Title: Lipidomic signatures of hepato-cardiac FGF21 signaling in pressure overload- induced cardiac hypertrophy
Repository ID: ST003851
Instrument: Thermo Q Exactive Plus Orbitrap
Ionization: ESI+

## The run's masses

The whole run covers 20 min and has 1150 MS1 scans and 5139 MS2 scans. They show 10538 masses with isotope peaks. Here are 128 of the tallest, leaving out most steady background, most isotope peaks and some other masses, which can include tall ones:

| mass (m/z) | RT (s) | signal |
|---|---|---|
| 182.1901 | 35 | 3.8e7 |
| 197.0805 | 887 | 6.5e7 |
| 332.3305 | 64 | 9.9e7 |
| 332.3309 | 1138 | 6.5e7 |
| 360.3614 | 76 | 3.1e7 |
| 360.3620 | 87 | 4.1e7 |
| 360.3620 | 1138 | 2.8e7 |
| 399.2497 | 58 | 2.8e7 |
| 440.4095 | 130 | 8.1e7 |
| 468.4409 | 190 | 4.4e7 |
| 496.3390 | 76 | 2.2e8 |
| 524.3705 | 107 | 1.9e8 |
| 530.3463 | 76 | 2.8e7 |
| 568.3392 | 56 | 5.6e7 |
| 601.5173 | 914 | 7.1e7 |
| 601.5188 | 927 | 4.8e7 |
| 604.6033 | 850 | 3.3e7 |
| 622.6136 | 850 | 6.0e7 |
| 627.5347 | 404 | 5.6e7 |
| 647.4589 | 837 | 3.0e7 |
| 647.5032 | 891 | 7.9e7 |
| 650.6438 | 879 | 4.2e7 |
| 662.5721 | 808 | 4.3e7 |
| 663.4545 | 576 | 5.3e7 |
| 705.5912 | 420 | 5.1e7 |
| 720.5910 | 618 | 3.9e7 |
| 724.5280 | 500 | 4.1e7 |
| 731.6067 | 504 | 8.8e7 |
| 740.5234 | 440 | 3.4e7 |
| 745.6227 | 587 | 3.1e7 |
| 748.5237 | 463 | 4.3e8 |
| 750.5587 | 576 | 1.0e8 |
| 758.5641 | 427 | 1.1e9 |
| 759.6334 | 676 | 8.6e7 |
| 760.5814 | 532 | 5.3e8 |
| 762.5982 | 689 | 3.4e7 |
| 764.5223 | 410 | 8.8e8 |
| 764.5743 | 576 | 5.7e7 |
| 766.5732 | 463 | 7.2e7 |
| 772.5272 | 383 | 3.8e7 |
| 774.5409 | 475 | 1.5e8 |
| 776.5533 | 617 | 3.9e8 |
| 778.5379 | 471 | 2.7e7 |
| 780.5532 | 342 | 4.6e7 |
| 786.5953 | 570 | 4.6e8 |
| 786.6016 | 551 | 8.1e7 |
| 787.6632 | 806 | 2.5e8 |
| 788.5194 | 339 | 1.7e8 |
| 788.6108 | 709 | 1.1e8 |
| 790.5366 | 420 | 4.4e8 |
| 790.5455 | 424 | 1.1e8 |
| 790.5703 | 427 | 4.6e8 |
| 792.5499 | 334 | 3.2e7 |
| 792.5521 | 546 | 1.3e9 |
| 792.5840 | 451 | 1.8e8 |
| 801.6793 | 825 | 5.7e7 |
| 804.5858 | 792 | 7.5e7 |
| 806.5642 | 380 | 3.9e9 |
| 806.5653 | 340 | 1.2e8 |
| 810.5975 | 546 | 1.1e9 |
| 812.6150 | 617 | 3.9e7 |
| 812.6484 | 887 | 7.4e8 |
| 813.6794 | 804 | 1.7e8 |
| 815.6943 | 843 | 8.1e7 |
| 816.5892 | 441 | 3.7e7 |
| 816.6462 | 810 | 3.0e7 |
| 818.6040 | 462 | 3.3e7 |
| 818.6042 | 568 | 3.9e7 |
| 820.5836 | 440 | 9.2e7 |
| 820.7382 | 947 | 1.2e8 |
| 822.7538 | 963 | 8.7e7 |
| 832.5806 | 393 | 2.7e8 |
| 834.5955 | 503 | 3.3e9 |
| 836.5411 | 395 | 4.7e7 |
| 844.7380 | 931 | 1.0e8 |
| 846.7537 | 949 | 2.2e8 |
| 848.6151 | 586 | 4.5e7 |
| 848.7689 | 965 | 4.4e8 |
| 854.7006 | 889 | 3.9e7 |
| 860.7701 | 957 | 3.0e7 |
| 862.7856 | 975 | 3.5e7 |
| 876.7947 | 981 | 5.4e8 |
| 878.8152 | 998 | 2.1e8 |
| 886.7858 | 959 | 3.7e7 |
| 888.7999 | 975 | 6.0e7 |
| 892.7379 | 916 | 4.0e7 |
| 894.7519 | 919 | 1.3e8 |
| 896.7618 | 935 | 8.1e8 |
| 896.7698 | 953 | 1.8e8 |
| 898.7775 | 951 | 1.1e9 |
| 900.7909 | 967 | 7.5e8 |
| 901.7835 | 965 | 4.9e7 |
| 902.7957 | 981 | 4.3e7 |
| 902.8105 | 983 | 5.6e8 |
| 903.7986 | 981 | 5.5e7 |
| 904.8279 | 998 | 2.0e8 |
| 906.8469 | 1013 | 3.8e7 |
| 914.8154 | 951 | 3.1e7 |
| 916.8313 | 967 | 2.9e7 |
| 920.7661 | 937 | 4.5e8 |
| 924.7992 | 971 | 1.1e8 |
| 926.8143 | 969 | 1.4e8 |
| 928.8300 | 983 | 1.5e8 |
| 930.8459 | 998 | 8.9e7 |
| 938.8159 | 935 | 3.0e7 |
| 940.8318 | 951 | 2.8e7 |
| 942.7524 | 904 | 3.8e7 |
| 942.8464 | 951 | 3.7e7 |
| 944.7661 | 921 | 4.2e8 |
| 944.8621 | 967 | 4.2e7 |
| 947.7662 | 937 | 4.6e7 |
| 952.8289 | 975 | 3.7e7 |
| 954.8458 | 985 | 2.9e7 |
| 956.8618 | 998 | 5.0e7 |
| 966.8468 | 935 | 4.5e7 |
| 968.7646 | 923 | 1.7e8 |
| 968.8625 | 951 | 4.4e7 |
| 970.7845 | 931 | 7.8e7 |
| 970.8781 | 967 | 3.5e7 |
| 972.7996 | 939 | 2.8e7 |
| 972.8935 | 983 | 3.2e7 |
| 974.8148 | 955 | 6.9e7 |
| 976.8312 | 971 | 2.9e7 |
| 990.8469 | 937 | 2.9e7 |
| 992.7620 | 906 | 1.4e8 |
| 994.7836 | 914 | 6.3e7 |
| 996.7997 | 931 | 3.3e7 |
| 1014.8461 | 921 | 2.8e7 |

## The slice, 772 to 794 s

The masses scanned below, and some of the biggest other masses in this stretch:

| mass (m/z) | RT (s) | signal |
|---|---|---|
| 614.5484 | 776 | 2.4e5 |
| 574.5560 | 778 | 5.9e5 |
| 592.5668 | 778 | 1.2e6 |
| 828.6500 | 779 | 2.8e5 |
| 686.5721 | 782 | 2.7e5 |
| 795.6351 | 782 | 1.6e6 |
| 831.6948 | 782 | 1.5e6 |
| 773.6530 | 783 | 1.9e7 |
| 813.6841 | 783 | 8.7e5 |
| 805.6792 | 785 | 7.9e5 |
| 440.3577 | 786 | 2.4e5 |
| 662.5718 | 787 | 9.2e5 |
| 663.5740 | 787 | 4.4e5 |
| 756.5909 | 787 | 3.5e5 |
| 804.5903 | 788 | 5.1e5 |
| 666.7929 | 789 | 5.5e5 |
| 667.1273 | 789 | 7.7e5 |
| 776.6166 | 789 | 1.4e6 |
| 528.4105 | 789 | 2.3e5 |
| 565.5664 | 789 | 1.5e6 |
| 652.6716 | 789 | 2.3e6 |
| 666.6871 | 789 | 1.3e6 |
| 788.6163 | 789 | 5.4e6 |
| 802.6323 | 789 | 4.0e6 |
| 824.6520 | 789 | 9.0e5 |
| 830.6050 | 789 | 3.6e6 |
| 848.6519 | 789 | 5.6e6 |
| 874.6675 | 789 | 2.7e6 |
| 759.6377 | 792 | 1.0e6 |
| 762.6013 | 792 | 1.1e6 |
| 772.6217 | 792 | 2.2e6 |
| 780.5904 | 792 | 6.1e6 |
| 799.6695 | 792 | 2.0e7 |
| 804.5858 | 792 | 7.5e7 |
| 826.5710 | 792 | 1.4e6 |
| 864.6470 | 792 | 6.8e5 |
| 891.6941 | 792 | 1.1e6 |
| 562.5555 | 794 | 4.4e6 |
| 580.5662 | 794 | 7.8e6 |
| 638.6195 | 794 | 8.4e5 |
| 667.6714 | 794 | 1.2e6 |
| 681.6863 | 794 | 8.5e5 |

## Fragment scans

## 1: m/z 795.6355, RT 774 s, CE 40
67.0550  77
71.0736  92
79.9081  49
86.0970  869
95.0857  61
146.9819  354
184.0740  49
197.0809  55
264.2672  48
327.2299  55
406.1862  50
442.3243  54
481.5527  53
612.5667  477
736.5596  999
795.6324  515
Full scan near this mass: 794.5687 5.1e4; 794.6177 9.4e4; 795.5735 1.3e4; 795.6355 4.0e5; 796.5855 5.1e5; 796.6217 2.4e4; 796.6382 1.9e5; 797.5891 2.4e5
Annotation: C44H89N2NaO6P+; most likely C44H89N2O6P as [M+Na]+. No structure assigned. (p = 0.92).
Assigned peaks: 795.6324 precursor | 736.5596 C41H80NNaO6P+ (C3H9N lost) | 264.2672 C16H35NNa+ | 146.9819 C2H5NaO4P+ | 95.0857 C7H11+ | 86.0970 C5H12N+ | 67.0550 C5H7+

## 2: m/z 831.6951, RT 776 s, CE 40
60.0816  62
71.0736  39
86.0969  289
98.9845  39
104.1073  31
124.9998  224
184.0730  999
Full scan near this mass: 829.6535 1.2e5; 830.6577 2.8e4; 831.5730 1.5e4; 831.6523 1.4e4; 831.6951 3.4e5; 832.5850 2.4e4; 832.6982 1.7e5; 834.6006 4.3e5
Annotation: The ion is C47H96N2O7P+. Another ion of the same compound would help confirm this. (p = 0.96).
Assigned peaks: 184.0730 C5H15NO4P+ | 124.9998 C2H6O4P+ | 86.0969 C5H12N+ | 60.0816 C3H10N+

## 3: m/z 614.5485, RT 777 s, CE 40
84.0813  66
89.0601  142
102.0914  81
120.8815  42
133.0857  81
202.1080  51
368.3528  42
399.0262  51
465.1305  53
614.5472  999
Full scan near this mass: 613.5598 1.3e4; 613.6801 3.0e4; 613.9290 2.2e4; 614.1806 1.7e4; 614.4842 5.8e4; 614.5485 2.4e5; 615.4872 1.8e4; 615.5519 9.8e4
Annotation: A weak lead: Cer 38:2;O2, C38H73NO3, [M+Na]+. Another ion of the same compound would help confirm this. (p = 0.56).
Assigned peaks: 614.5472 precursor | 368.3528 C23H46NO2+ | 102.0914 C5H12NO+ | 84.0813 C5H10N+

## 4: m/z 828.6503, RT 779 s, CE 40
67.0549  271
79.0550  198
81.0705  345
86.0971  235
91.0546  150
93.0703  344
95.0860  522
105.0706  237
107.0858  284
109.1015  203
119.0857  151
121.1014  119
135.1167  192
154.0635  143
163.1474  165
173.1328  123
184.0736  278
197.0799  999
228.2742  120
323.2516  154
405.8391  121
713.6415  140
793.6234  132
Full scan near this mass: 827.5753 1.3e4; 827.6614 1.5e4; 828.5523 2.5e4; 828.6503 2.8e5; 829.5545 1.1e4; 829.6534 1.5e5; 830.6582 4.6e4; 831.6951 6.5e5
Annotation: Ion formula probably C54H86NO5+. (p = 0.74).
Assigned peaks: 173.1328 C13H17+ | 154.0635 C8H10O3+• | 135.1167 C10H15+ | 121.1014 C9H13+ | 119.0857 C9H11+ | 109.1015 C8H13+ | 107.0858 C8H11+ | 105.0706 C8H9+ | 95.0860 C7H11+ | 93.0703 C7H9+ | 91.0546 C7H7+ | 81.0705 C6H9+ | 79.0550 C6H7+ | 67.0549 C5H7+

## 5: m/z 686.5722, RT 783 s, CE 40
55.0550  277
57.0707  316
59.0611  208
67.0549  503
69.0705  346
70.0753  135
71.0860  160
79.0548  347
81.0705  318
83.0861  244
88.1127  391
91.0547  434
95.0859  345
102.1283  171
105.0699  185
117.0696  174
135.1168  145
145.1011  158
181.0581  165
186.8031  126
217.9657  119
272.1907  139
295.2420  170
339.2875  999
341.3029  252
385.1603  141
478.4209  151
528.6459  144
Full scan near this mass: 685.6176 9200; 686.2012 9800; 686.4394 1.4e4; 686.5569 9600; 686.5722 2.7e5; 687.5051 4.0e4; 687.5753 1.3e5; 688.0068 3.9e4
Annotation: The ion is C43H76NO5+. (p = 0.96). Class: Glycerolipids. A better scan would help confirm this.
Assigned peaks: 478.4209 C34H54O+• | 295.2420 C22H31+ | 145.1011 C11H13+ | 135.1168 C10H15+ | 117.0696 C9H9+ | 105.0699 C8H9+ | 95.0859 C7H11+ | 91.0547 C7H7+ | 83.0861 C6H11+ | 81.0705 C6H9+ | 79.0548 C6H7+ | 71.0860 C5H11+ | 69.0705 C5H9+ | 67.0549 C5H7+ | 57.0707 C4H9+ | 55.0550 C4H7+

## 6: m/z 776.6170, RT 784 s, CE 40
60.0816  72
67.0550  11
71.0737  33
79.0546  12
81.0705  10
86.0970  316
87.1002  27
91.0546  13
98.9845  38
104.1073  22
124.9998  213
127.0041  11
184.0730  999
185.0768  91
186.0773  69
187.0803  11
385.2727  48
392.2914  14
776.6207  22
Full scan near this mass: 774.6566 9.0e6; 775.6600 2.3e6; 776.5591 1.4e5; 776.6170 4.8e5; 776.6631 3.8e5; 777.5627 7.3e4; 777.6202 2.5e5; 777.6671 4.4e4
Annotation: Ion formula probably C43H87NO8P+. (p = 0.53) The spectrum may be mixed.
Assigned peaks: 776.6207 precursor | 184.0730 C5H15NO4P+ | 124.9998 C2H6O4P+ | 86.0970 C5H12N+ | 60.0816 C3H10N+

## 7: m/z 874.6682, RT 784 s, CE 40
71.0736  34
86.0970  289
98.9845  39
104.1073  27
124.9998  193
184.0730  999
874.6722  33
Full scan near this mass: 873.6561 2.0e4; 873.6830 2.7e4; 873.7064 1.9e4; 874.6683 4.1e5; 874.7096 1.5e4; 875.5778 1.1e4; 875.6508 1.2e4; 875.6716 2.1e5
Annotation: ether phosphatidylcholine; PC O-44:7; C52H92NO7P; [M+H]+.
Assigned peaks: 874.6722 precursor | 184.0730 C5H15NO4P+ | 124.9998 C2H6O4P+ | 86.0970 C5H12N+

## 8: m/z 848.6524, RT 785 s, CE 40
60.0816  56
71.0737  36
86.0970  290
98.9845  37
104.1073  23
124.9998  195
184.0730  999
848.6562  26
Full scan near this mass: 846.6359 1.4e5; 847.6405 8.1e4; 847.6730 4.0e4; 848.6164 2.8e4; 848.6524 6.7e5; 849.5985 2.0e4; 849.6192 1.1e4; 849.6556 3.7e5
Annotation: Level 3: PC O-42:6 | C50H90NO7P | [M+H]+.
Assigned peaks: 848.6562 precursor | 184.0730 C5H15NO4P+ | 124.9998 C2H6O4P+ | 86.0970 C5H12N+ | 60.0816 C3H10N+

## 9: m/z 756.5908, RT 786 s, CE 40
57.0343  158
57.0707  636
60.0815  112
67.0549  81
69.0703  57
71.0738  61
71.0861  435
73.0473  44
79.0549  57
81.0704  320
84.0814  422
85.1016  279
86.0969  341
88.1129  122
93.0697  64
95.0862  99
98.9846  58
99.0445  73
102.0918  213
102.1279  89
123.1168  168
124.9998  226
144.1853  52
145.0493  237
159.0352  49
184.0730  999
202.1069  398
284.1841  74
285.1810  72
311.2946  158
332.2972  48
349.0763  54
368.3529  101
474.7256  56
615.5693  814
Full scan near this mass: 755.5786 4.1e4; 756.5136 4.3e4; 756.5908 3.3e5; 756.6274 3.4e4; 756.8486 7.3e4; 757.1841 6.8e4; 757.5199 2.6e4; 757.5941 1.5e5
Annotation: Ion formula probably C43H83NO7P+. (p = 0.77). Class: Glycerophospholipids.
Assigned peaks: 615.5693 C41H75O3+ (C2H8NO4P lost) | 368.3529 C23H46NO2+ | 332.2972 C22H38NO+ | 311.2946 C20H39O2+ | 202.1069 C9H16NO4+ | 184.0730 C5H15NO4P+ | 145.0493 C6H9O4+ | 124.9998 C2H6O4P+ | 123.1168 C9H15+ | 102.1279 C6H16N+ | 102.0918 C5H12NO+ | 99.0445 C5H7O2+ | 98.9846 H4O4P+ | 95.0862 C7H11+ | 93.0697 C7H9+ | 88.1129 C5H14N+ | 86.0969 C5H12N+ | 85.1016 C6H13+ | 84.0814 C5H10N+ | 81.0704 C6H9+ | 79.0549 C6H7+ | 71.0861 C5H11+ | 69.0703 C5H9+ | 67.0549 C5H7+ | 60.0815 C3H10N+ | 57.0707 C4H9+ | 57.0343 C3H5O+

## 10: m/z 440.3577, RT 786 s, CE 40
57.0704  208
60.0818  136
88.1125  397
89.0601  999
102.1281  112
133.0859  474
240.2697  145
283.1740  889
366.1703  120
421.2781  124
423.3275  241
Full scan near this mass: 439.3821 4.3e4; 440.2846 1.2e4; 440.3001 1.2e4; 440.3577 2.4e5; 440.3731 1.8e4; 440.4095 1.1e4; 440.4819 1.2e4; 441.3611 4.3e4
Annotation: Ion formula probably C22H50NO7+. (p = 0.87). Class: Organooxygen compounds.
Assigned peaks: 240.2697 C16H34N+ | 133.0859 C6H13O3+ | 89.0601 C4H9O2+ | 57.0704 C4H9+

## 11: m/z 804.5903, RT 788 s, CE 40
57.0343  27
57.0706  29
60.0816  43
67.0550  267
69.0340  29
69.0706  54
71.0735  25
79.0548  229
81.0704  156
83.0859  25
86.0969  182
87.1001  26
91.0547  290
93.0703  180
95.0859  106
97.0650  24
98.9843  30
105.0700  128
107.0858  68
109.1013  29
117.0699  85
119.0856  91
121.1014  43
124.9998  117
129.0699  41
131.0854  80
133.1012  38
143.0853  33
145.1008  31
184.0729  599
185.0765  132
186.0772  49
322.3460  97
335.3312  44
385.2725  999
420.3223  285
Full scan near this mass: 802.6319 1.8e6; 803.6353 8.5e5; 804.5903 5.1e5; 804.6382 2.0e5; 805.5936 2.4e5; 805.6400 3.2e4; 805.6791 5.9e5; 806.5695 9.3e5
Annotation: The ion is C47H83NO7P+. (p = 0.99). Class: Glycerophospholipids.
Assigned peaks: 420.3223 C26H44O4+• | 385.2725 C18H42O6P+ | 335.3312 C23H43O+ | 322.3460 C22H44N+ | 184.0729 C5H15NO4P+ | 131.0854 C10H11+ | 129.0699 C10H9+ | 124.9998 C2H6O4P+ | 121.1014 C9H13+ | 119.0856 C9H11+ | 117.0699 C9H9+ | 107.0858 C8H11+ | 105.0700 C8H9+ | 95.0859 C7H11+ | 93.0703 C7H9+ | 91.0547 C7H7+ | 86.0969 C5H12N+ | 81.0704 C6H9+ | 79.0548 C6H7+ | 69.0706 C5H9+ | 67.0550 C5H7+ | 60.0816 C3H10N+

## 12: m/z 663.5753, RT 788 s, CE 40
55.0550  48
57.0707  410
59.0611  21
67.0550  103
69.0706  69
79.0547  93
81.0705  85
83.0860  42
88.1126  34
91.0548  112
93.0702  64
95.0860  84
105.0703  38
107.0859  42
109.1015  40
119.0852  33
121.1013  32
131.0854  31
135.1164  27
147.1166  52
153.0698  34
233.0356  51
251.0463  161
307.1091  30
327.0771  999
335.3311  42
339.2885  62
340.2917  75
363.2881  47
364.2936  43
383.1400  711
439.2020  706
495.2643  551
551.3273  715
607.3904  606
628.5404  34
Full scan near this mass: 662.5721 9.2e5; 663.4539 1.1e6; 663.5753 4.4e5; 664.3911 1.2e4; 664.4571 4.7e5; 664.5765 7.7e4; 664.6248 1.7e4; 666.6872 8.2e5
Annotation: The ion is C41H76NO5+. What was isolated is the M+1 isotope of that ion. The spectrum may be mixed.

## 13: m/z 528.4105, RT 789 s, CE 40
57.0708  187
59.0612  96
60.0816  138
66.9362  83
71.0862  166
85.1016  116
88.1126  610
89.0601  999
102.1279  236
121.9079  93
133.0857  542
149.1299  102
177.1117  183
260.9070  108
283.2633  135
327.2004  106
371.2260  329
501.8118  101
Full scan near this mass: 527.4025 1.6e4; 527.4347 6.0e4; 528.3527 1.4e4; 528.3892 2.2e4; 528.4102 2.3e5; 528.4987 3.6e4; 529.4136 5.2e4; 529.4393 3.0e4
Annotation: The ion is C26H58NO9+. (p = 0.92). Class: Organooxygen compounds.
Assigned peaks: 327.2004 C14H31O8+ | 283.2633 C18H35O2+ | 177.1117 C8H17O4+ | 133.0857 C6H13O3+ | 89.0601 C4H9O2+ | 85.1016 C6H13+ | 71.0862 C5H11+ | 57.0708 C4H9+

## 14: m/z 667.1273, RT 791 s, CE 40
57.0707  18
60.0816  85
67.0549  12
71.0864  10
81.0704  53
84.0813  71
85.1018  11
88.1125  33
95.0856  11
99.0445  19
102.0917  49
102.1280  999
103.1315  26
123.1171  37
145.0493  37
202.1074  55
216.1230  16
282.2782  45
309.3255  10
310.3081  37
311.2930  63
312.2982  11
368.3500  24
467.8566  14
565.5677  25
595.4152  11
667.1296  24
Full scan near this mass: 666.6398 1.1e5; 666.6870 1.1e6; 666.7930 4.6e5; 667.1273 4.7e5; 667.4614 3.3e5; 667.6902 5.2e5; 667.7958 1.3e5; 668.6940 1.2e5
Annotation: By mass alone: 102.1280 C6H16N+, 84.0813 C5H10N+, 81.0704 C6H9+, 60.0816 C3H10N+. No confident formula. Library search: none. The spectrum may be mixed.

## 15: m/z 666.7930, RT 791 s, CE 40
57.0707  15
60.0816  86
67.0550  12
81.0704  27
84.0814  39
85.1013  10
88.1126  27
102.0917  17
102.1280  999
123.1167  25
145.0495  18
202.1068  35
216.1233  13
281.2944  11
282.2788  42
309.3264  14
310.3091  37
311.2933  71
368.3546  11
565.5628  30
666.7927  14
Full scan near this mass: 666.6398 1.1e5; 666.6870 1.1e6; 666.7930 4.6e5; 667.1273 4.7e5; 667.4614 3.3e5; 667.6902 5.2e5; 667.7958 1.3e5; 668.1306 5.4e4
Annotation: By mass alone: 102.1280 C6H16N+, 60.0816 C3H10N+. No confident formula. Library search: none. The spectrum may be mixed.

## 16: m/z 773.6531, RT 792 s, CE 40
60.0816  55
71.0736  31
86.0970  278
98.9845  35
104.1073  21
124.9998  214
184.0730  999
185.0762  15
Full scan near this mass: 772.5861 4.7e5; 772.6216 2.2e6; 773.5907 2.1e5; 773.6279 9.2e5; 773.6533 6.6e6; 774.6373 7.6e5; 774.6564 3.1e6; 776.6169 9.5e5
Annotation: This mass peaks at the same time as that of scan 1, and together they fit one molecule, C44H89N2O6P, as [M+Na]+ there and [M+H]+ here. [M+H]+ of SM 39:1;O2, C44H89N2O6P (rule-based lipid annotation).
Assigned peaks: 184.0730 C5H15NO4P+ | 124.9998 C2H6O4P+ | 86.0970 C5H12N+ | 60.0816 C3H10N+

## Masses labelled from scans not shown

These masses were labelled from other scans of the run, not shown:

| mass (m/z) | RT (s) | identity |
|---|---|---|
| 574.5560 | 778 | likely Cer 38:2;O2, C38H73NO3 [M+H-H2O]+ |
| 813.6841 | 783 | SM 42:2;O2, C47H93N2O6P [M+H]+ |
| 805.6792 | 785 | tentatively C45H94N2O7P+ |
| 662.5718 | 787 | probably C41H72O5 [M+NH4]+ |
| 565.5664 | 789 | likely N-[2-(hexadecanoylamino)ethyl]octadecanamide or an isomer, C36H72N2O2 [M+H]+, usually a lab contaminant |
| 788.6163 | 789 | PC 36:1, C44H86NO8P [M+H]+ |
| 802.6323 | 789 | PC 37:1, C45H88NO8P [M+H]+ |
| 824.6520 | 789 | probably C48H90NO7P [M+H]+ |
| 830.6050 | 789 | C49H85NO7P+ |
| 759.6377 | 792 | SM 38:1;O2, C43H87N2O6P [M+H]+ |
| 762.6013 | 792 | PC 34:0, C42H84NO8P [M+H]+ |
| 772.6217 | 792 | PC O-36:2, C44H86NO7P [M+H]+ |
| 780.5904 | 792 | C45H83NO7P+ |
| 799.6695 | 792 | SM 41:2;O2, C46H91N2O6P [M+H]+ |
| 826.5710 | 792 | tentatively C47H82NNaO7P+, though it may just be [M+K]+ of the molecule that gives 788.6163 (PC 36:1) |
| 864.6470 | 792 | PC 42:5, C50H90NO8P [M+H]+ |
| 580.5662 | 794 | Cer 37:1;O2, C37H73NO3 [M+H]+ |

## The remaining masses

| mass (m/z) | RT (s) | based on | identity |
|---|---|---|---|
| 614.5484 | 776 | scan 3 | tentatively Cer 38:2;O2, C38H73NO3 [M+Na]+ |
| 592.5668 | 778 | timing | probably [M+H]+ of the molecule that gives 614.5484 (tentatively Cer 38:2;O2) |
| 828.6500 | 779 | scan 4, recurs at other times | tentatively C54H86NO5+ (perhaps background, or a peak's tail) |
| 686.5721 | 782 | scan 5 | probably C43H76NO5+ |
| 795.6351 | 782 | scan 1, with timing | probably [M+Na]+ of the molecule that gives 773.6530 (SM 39:1;O2) |
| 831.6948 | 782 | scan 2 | probably C47H96N2O7P+ |
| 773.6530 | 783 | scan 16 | SM 39:1;O2, C44H89N2O6P [M+H]+ |
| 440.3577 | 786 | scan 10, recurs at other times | tentatively C22H50NO7+ (perhaps background, or a peak's tail) |
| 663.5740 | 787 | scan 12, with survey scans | probably an isotope peak of 662.5718 |
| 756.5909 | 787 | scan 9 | tentatively C43H83NO7P+ |
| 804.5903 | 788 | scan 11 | C47H83NO7P+ |
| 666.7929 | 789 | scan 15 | unassigned |
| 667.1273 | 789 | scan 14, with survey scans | probably an isotope peak of 666.7929 |
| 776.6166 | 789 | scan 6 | tentatively C43H87NO8P+ (the spectrum may be mixed) |
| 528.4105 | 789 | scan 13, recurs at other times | C26H58NO9+ (perhaps background, or a peak's tail) |
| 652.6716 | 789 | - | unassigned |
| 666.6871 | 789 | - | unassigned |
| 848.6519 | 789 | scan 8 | PC O-42:6, C50H90NO7P [M+H]+ |
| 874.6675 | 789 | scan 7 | PC O-44:7, C52H92NO7P [M+H]+ |
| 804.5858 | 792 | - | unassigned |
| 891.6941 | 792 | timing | probably [M+NH4]+ of the molecule that gives 874.6675 (PC O-44:7) |
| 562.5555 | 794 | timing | probably [M+H-H2O]+ of the molecule that gives 580.5662 (Cer 37:1;O2) |
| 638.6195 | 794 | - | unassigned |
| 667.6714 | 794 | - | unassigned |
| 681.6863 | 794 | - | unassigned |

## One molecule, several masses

- At 776 s, 2 masses probably come from one molecule, tentatively Cer 38:2;O2 (C38H73NO3): 614.5484 [M+Na]+ and 592.5668 [M+H]+.
- At 783 s, 2 masses probably come from one molecule, SM 39:1;O2 (C44H89N2O6P): 773.6530 [M+H]+ and 795.6351 [M+Na]+.
- At 789 s, 2 masses probably come from one molecule, PC O-44:7 (C52H92NO7P): 874.6675 [M+H]+ and 891.6941 [M+NH4]+.
- At 794 s, 2 masses probably come from one molecule, Cer 37:1;O2 (C37H73NO3): 580.5662 [M+H]+ and 562.5555 [M+H-H2O]+.